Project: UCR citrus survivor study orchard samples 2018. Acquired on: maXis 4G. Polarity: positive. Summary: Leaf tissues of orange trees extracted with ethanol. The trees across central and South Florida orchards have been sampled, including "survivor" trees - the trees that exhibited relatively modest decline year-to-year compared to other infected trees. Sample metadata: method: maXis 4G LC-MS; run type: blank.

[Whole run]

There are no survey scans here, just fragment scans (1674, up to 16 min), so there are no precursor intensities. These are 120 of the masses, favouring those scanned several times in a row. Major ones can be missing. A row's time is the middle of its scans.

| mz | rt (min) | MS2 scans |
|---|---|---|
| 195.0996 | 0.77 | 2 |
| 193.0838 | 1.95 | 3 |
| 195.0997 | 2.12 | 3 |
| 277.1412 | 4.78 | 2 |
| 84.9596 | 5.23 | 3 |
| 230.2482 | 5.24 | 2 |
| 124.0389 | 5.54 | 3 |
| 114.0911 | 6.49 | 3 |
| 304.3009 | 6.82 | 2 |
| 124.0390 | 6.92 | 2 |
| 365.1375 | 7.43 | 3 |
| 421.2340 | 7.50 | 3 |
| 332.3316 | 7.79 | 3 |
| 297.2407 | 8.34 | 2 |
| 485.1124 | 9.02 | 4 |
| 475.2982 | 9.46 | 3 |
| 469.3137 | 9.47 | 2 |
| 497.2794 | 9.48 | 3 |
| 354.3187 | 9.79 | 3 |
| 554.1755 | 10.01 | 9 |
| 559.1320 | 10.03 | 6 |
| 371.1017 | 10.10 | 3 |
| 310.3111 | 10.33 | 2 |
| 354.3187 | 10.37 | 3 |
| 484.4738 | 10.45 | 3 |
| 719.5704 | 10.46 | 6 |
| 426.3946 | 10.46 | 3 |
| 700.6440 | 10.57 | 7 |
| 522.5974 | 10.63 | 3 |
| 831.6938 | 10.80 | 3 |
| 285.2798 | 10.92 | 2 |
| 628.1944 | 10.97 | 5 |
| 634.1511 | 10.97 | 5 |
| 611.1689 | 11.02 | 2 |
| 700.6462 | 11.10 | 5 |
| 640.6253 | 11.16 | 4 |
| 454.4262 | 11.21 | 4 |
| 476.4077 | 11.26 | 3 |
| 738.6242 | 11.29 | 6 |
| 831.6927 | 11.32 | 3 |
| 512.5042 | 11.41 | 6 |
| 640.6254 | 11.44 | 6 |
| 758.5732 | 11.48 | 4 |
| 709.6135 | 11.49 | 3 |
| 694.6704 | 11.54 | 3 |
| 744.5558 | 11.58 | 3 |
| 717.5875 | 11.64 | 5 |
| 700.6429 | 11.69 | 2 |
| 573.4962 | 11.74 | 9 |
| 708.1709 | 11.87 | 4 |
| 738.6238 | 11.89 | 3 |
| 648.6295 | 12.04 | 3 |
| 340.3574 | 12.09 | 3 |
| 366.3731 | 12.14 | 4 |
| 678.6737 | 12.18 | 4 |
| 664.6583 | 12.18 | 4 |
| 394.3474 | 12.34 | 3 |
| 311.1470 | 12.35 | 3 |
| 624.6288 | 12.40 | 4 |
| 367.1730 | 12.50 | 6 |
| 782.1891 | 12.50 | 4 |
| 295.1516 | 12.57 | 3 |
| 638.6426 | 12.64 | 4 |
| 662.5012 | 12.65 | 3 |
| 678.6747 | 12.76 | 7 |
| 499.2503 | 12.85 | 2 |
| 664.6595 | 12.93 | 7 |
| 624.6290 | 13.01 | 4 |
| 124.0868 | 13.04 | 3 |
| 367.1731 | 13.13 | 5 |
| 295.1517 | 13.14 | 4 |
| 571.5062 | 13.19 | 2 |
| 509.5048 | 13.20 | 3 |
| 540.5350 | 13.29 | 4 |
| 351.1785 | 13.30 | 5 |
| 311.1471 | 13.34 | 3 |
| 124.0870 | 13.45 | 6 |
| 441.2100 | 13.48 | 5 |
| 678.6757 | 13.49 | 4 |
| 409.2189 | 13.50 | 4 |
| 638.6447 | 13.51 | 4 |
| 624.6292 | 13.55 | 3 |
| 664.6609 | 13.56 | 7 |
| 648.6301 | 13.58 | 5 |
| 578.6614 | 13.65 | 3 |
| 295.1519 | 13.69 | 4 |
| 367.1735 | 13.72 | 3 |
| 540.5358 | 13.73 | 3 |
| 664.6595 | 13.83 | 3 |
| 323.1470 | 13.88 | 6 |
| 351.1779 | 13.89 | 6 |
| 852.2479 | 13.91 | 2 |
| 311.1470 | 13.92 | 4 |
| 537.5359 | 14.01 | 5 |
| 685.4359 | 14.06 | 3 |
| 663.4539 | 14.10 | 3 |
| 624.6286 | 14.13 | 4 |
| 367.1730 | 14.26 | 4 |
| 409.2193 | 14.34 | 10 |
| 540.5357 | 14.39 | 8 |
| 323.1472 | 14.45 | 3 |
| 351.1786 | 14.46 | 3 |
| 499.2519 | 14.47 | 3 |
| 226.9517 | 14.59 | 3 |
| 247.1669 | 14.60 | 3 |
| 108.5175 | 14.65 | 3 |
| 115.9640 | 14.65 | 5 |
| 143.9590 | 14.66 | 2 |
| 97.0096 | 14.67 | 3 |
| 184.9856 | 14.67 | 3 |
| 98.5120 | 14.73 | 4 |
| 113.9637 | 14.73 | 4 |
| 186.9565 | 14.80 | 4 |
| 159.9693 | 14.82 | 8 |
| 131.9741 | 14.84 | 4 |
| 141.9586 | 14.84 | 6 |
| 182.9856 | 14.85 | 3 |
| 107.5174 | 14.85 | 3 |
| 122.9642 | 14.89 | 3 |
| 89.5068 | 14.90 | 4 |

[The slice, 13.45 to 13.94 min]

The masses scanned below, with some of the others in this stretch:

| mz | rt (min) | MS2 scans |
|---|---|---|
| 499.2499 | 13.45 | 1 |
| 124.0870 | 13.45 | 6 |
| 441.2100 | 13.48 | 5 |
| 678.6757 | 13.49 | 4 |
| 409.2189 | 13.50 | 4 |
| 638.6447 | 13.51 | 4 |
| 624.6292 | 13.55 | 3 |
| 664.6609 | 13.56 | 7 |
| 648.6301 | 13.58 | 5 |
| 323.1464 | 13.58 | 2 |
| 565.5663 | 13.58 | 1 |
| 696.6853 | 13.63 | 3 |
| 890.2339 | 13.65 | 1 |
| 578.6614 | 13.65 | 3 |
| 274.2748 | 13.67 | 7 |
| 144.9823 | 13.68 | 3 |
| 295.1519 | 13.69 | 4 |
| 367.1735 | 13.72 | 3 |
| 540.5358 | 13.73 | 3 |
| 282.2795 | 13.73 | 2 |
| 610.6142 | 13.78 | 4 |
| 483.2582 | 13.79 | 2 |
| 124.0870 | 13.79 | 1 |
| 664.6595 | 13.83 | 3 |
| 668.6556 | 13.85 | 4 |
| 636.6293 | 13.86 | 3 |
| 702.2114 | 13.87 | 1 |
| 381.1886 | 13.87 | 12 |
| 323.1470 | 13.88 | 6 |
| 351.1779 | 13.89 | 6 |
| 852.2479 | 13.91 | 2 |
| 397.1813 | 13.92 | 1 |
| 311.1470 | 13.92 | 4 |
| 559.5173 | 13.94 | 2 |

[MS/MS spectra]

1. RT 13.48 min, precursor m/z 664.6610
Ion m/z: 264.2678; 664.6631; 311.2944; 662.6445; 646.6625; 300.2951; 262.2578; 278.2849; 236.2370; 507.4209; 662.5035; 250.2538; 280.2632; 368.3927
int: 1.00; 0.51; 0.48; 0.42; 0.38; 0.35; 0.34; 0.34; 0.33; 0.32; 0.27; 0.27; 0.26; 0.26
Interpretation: ceramide; Cer 43:1;O2; C43H85NO3; [M+H]+.
Assigned peaks:
236.2370 = C16H30N+
250.2538 = C17H32N+
264.2678 = C18H34N+
278.2849 = C19H36N+
280.2632 = C18H34NO+
311.2944 = C20H39O2+
664.6631 = precursor

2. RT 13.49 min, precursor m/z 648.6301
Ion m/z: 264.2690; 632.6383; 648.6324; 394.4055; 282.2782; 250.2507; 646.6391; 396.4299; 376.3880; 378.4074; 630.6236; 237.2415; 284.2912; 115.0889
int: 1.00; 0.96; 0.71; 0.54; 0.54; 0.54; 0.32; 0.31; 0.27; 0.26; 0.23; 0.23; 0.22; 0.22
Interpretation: Lipid: Cer 42:2;O2 (C42H81NO3, [M+H]+).
Assigned peaks:
264.2690 = C18H34N+
282.2782 = C18H36NO+
378.4074 = C26H52N+
394.4055 = C26H52NO+
648.6324 = precursor

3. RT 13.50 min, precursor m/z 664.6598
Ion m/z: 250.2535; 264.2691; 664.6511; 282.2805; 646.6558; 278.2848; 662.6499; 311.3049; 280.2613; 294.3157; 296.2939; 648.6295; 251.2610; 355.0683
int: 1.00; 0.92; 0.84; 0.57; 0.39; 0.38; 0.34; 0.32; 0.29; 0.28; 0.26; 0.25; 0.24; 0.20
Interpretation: Cer 43:1;O2, C43H85NO3, [M+H]+; ceramide by its class-specific fragments.
Assigned peaks:
250.2535 = C17H32N+
264.2691 = C18H34N+
278.2848 = C19H36N+
282.2805 = C18H36NO+
294.3157 = C20H40N+
296.2939 = C19H38NO+
648.6295 = C42H82NO3+ loss of CH4

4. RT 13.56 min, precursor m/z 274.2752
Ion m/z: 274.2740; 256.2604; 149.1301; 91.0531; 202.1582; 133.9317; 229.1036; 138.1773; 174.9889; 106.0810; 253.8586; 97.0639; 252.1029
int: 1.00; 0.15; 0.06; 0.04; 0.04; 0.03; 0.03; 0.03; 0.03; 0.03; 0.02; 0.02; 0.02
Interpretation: Tentative composition C16H36NO2+. A better scan would help confirm this.

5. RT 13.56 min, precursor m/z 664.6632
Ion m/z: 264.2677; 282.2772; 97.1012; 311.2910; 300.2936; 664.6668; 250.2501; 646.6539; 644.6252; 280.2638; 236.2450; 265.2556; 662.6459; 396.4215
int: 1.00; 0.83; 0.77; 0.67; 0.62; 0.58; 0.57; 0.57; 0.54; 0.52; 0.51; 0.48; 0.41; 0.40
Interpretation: [M+H]+ of Cer 43:1;O2, C43H85NO3 (rule-based lipid annotation).
Assigned peaks:
97.1012 = C7H13+
264.2677 = C18H34N+
280.2638 = C18H34NO+
396.4215 = C26H54NO+
664.6668 = precursor

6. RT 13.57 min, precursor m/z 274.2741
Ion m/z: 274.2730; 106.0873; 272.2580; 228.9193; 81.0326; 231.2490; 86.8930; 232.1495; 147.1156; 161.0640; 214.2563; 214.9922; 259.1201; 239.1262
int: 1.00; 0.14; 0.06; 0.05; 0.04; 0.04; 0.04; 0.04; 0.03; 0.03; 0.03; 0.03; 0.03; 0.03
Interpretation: Tentative composition C16H36NO2+.

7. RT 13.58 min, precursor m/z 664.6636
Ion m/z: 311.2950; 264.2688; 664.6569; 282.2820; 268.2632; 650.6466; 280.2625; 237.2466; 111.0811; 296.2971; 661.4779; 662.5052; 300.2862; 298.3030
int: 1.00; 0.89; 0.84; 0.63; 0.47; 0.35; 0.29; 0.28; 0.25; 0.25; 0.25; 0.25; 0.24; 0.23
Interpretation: Tentative composition C43H86NO3+. A better scan would help confirm this.

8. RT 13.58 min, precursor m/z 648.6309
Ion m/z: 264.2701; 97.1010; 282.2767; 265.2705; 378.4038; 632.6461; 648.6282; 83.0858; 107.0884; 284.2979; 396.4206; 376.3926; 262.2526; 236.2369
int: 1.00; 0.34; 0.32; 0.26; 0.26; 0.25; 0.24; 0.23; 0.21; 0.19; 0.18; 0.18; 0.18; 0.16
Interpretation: Lipid: Cer 18:1;O2/24:1 (C42H81NO3, [M+H]+).
Assigned peaks:
83.0858 = C6H11+
97.1010 = C7H13+
236.2369 = C16H30N+
262.2526 = C18H32N+
376.3926 = C26H50N+
396.4206 = C26H54NO+
648.6282 = precursor

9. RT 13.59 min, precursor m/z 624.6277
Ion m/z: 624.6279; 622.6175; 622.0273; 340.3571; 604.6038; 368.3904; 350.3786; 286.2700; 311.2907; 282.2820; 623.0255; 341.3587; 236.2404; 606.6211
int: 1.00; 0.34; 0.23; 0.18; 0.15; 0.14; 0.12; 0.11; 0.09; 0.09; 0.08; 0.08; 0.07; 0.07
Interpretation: Tentative composition C40H82NO3+.

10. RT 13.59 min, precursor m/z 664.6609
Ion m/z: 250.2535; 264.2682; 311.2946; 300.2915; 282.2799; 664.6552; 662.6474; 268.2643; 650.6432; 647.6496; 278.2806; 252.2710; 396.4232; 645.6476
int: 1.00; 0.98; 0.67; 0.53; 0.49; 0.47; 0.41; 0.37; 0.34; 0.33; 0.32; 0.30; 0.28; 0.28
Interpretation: Fragments are those of a ceramide. Mass fits Cer 43:1;O2, C43H85NO3, as [M+H]+. Sum composition; the individual chains are not resolved.
Assigned peaks:
250.2535 = C17H32N+
264.2682 = C18H34N+
268.2643 = C17H34NO+
282.2799 = C18H36NO+
311.2946 = C20H39O2+
650.6432 = C42H84NO3+ loss of CH2
664.6552 = precursor

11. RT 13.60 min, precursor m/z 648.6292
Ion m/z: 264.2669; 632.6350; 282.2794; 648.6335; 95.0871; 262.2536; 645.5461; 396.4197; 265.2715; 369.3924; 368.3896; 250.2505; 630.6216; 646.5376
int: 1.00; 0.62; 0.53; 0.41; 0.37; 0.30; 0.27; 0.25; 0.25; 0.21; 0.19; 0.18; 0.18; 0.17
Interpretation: [M+H]+ of Cer 42:2;O2, C42H81NO3 (rule-based lipid annotation).
Assigned peaks:
262.2536 = C18H32N+
264.2669 = C18H34N+
282.2794 = C18H36NO+
368.3896 = C24H50NO+
396.4197 = C26H54NO+
648.6335 = precursor

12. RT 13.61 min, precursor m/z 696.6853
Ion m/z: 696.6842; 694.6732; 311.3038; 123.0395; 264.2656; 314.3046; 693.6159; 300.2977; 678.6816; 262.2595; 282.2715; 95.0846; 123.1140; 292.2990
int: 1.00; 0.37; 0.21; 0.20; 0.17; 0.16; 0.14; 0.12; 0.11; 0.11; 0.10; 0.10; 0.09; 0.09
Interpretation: Tentative composition C44H90NO4+.

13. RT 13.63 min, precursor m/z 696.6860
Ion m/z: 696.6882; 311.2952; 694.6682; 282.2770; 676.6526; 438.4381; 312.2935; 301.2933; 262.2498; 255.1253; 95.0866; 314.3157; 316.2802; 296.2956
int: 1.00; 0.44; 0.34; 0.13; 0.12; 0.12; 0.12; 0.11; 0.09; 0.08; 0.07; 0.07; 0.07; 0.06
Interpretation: Tentative composition C44H90NO4+.

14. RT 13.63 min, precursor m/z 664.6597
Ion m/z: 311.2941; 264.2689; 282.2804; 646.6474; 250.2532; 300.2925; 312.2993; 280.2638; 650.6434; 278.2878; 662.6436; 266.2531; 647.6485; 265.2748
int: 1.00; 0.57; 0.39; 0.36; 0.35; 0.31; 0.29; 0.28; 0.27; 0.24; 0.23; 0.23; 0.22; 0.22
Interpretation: Lipid: Cer 43:1;O2 (C43H85NO3, [M+H]+).
Assigned peaks:
250.2532 = C17H32N+
264.2689 = C18H34N+
280.2638 = C18H34NO+
282.2804 = C18H36NO+
311.2941 = C20H39O2+
646.6474 = C43H84NO2+ loss of H2O
650.6434 = C42H84NO3+ loss of CH2

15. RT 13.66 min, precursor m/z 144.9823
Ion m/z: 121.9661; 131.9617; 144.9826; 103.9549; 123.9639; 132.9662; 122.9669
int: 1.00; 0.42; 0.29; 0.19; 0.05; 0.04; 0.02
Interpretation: Reads as inorganic or metal-containing ion. A better scan would help confirm this.

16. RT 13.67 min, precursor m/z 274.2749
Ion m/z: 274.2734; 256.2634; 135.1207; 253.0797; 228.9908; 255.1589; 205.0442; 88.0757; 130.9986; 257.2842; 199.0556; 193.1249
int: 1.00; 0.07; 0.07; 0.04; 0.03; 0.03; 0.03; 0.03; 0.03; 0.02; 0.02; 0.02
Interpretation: The ion is C16H36NO2+.

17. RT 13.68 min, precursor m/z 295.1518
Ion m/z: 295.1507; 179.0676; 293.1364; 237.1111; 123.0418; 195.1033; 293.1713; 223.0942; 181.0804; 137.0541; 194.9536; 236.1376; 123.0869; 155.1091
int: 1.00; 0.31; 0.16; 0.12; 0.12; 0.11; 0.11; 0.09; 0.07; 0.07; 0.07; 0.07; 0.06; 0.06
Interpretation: Tentative composition C14H24NaO5+. A better scan would help confirm this.

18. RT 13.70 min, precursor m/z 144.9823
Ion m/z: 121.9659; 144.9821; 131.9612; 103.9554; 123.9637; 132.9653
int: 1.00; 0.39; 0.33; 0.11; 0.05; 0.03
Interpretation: Tentative composition C5H2N2NaS+. This spectrum alone may not be enough to confirm it. Much of the strong signal is not assigned to this ion.

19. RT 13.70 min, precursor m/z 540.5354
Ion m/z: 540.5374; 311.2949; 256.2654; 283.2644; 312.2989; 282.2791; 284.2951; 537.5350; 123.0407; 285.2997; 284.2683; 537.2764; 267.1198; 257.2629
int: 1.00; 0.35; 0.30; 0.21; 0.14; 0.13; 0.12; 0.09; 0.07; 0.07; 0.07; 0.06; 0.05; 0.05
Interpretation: Tentative composition C34H70NO3+. A better scan would help confirm this.

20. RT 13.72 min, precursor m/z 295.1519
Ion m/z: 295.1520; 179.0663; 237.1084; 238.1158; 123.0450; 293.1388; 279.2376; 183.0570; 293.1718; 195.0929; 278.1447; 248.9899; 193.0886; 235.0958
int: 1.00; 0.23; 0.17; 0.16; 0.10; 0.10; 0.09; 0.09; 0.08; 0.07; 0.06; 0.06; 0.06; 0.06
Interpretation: Tentative composition C14H24NaO5+. A better scan would help confirm this.

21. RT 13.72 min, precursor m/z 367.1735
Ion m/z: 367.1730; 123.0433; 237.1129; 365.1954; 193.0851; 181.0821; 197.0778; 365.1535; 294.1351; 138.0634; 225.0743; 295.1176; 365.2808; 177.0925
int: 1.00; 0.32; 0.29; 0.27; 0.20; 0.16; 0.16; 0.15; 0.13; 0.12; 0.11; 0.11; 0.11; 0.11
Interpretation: Tentative composition C19H27O7+. A better scan would help confirm this.

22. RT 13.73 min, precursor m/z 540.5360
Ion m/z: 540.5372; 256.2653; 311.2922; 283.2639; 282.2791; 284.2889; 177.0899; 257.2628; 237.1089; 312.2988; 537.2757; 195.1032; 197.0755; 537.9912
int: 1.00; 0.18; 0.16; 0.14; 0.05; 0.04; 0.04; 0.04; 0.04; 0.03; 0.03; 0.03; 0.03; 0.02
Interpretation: Tentative composition C34H70NO3+. A better scan would help confirm this.

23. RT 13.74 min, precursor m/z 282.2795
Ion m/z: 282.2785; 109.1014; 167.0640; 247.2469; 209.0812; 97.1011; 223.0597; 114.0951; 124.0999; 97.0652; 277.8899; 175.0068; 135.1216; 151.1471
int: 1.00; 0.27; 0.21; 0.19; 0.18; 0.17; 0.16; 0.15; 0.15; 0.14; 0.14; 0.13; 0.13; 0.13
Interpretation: Tentative composition C18H36NO+.

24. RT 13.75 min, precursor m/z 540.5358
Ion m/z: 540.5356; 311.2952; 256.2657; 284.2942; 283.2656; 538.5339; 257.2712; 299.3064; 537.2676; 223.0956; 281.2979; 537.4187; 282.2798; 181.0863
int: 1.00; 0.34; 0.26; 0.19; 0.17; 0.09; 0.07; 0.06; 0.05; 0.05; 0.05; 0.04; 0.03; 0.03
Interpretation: Tentative composition C34H70NO3+.

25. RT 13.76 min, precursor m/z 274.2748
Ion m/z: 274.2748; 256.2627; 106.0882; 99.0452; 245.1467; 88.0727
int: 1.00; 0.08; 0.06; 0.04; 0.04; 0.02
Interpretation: [M+H]+ of C16H35NO2; a weak lead is Lauryldiethanolamine, CCCCCCCCCCCCN(CCO)CCO or something close to it.

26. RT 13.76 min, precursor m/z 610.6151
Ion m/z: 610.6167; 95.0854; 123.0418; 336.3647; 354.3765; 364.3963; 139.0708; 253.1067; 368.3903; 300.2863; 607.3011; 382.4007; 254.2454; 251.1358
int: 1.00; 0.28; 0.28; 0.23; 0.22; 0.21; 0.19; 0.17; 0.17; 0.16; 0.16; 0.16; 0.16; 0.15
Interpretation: Tentative composition C39H80NO3+. A better scan would help confirm this.

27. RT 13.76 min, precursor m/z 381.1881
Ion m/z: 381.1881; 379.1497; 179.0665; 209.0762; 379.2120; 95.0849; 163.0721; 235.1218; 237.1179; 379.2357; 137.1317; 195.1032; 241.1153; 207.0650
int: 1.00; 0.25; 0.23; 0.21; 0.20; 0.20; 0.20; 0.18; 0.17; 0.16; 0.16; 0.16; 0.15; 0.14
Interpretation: Tentative composition C18H30NaO7+. This spectrum alone may not be enough to confirm it.

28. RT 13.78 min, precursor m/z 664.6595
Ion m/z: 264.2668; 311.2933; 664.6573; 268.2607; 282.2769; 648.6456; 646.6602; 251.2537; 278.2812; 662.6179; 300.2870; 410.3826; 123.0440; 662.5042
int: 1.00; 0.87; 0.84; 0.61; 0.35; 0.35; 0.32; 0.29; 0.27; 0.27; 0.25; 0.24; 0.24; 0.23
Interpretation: Fragments are those of a ceramide. Mass fits Cer 18:1;O2/25:0, C43H85NO3, as [M+H]+.
Assigned peaks:
123.0440 = C7H7O2+
311.2933 = C20H39O2+
664.6573 = precursor

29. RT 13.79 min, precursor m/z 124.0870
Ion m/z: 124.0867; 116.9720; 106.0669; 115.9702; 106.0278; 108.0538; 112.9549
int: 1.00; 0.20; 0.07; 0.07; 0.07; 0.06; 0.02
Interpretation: The ion is C6H10N3+. A better scan would help confirm this.

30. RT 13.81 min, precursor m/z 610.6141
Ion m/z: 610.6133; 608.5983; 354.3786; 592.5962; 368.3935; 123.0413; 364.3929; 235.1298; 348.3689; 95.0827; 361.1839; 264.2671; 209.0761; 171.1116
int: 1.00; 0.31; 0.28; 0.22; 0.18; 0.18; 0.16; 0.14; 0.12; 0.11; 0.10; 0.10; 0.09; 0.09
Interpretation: Tentative composition C39H80NO3+.

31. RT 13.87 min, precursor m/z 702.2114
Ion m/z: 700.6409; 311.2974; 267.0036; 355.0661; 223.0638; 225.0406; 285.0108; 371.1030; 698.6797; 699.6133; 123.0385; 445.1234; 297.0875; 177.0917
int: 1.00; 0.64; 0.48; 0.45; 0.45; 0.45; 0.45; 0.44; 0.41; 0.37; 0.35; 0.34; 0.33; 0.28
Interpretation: No confident match or formula.

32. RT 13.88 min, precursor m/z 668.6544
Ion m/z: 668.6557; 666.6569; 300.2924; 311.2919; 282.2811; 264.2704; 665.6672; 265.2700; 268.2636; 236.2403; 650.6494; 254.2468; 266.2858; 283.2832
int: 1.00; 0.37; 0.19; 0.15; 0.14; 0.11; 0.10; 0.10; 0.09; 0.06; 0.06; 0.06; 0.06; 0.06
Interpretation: Tentative composition C42H86NO4+.

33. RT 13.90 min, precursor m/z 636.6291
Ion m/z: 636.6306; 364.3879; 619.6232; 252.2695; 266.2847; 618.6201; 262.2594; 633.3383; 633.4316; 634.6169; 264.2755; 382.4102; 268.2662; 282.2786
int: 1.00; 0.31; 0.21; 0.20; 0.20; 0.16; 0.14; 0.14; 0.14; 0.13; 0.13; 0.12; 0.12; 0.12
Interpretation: Tentative composition C41H82NO3+.

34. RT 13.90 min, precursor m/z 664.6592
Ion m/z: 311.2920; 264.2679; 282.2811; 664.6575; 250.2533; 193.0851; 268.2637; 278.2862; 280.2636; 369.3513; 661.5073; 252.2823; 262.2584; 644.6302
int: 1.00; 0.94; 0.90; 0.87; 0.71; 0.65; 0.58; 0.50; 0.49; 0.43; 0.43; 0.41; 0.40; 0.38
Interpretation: ceramide; Cer 43:1;O2; C43H85NO3; [M+H]+.
Assigned peaks:
250.2533 = C17H32N+
264.2679 = C18H34N+
268.2637 = C17H34NO+
280.2636 = C18H34NO+
664.6575 = precursor

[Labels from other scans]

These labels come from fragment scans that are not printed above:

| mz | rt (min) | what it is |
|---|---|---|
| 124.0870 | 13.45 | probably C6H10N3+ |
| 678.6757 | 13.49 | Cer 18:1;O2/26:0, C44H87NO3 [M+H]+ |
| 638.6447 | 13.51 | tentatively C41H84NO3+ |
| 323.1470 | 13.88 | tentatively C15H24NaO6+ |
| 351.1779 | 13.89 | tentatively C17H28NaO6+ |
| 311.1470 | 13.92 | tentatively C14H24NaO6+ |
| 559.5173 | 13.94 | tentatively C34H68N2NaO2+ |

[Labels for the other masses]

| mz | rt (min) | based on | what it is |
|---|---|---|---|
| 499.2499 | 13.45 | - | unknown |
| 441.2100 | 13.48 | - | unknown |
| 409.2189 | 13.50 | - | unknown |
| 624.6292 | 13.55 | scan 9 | tentatively C40H82NO3+ |
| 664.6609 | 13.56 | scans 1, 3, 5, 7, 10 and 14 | Cer 43:1;O2, C43H85NO3 [M+H]+ |
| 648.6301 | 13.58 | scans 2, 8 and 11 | Cer 42:2;O2, C42H81NO3 [M+H]+ |
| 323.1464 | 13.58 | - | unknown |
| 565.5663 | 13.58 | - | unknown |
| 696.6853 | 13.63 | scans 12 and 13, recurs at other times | tentatively C44H90NO4+ (perhaps background, or a peak's tail) |
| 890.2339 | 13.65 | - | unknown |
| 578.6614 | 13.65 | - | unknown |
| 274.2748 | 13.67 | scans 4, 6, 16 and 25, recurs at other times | tentatively Lauryldiethanolamine or an isomer, C16H35NO2 [M+H]+, usually a lab contaminant (perhaps background, or a peak's tail) |
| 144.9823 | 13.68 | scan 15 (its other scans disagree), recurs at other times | probably an inorganic or metal-containing ion (perhaps background, or a peak's tail) |
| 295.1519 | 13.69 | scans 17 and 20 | tentatively C14H24NaO5+ |
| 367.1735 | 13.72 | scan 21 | tentatively C19H27O7+ |
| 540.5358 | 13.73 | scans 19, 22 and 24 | tentatively C34H70NO3+ |
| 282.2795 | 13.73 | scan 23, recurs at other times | tentatively C18H36NO+ (perhaps background, or a peak's tail) |
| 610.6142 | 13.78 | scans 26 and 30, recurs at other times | tentatively C39H80NO3+ (perhaps background, or a peak's tail) |
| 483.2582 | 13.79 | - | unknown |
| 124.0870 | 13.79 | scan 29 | probably C6H10N3+ |
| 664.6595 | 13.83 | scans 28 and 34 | Cer 18:1;O2/25:0, C43H85NO3 [M+H]+ |
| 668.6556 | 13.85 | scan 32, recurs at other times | tentatively C42H86NO4+ (perhaps background, or a peak's tail) |
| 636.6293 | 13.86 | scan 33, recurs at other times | tentatively C41H82NO3+ (perhaps background, or a peak's tail) |
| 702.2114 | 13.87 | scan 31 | unknown |
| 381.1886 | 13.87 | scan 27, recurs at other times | tentatively C18H30NaO7+ (perhaps background, or a peak's tail) |
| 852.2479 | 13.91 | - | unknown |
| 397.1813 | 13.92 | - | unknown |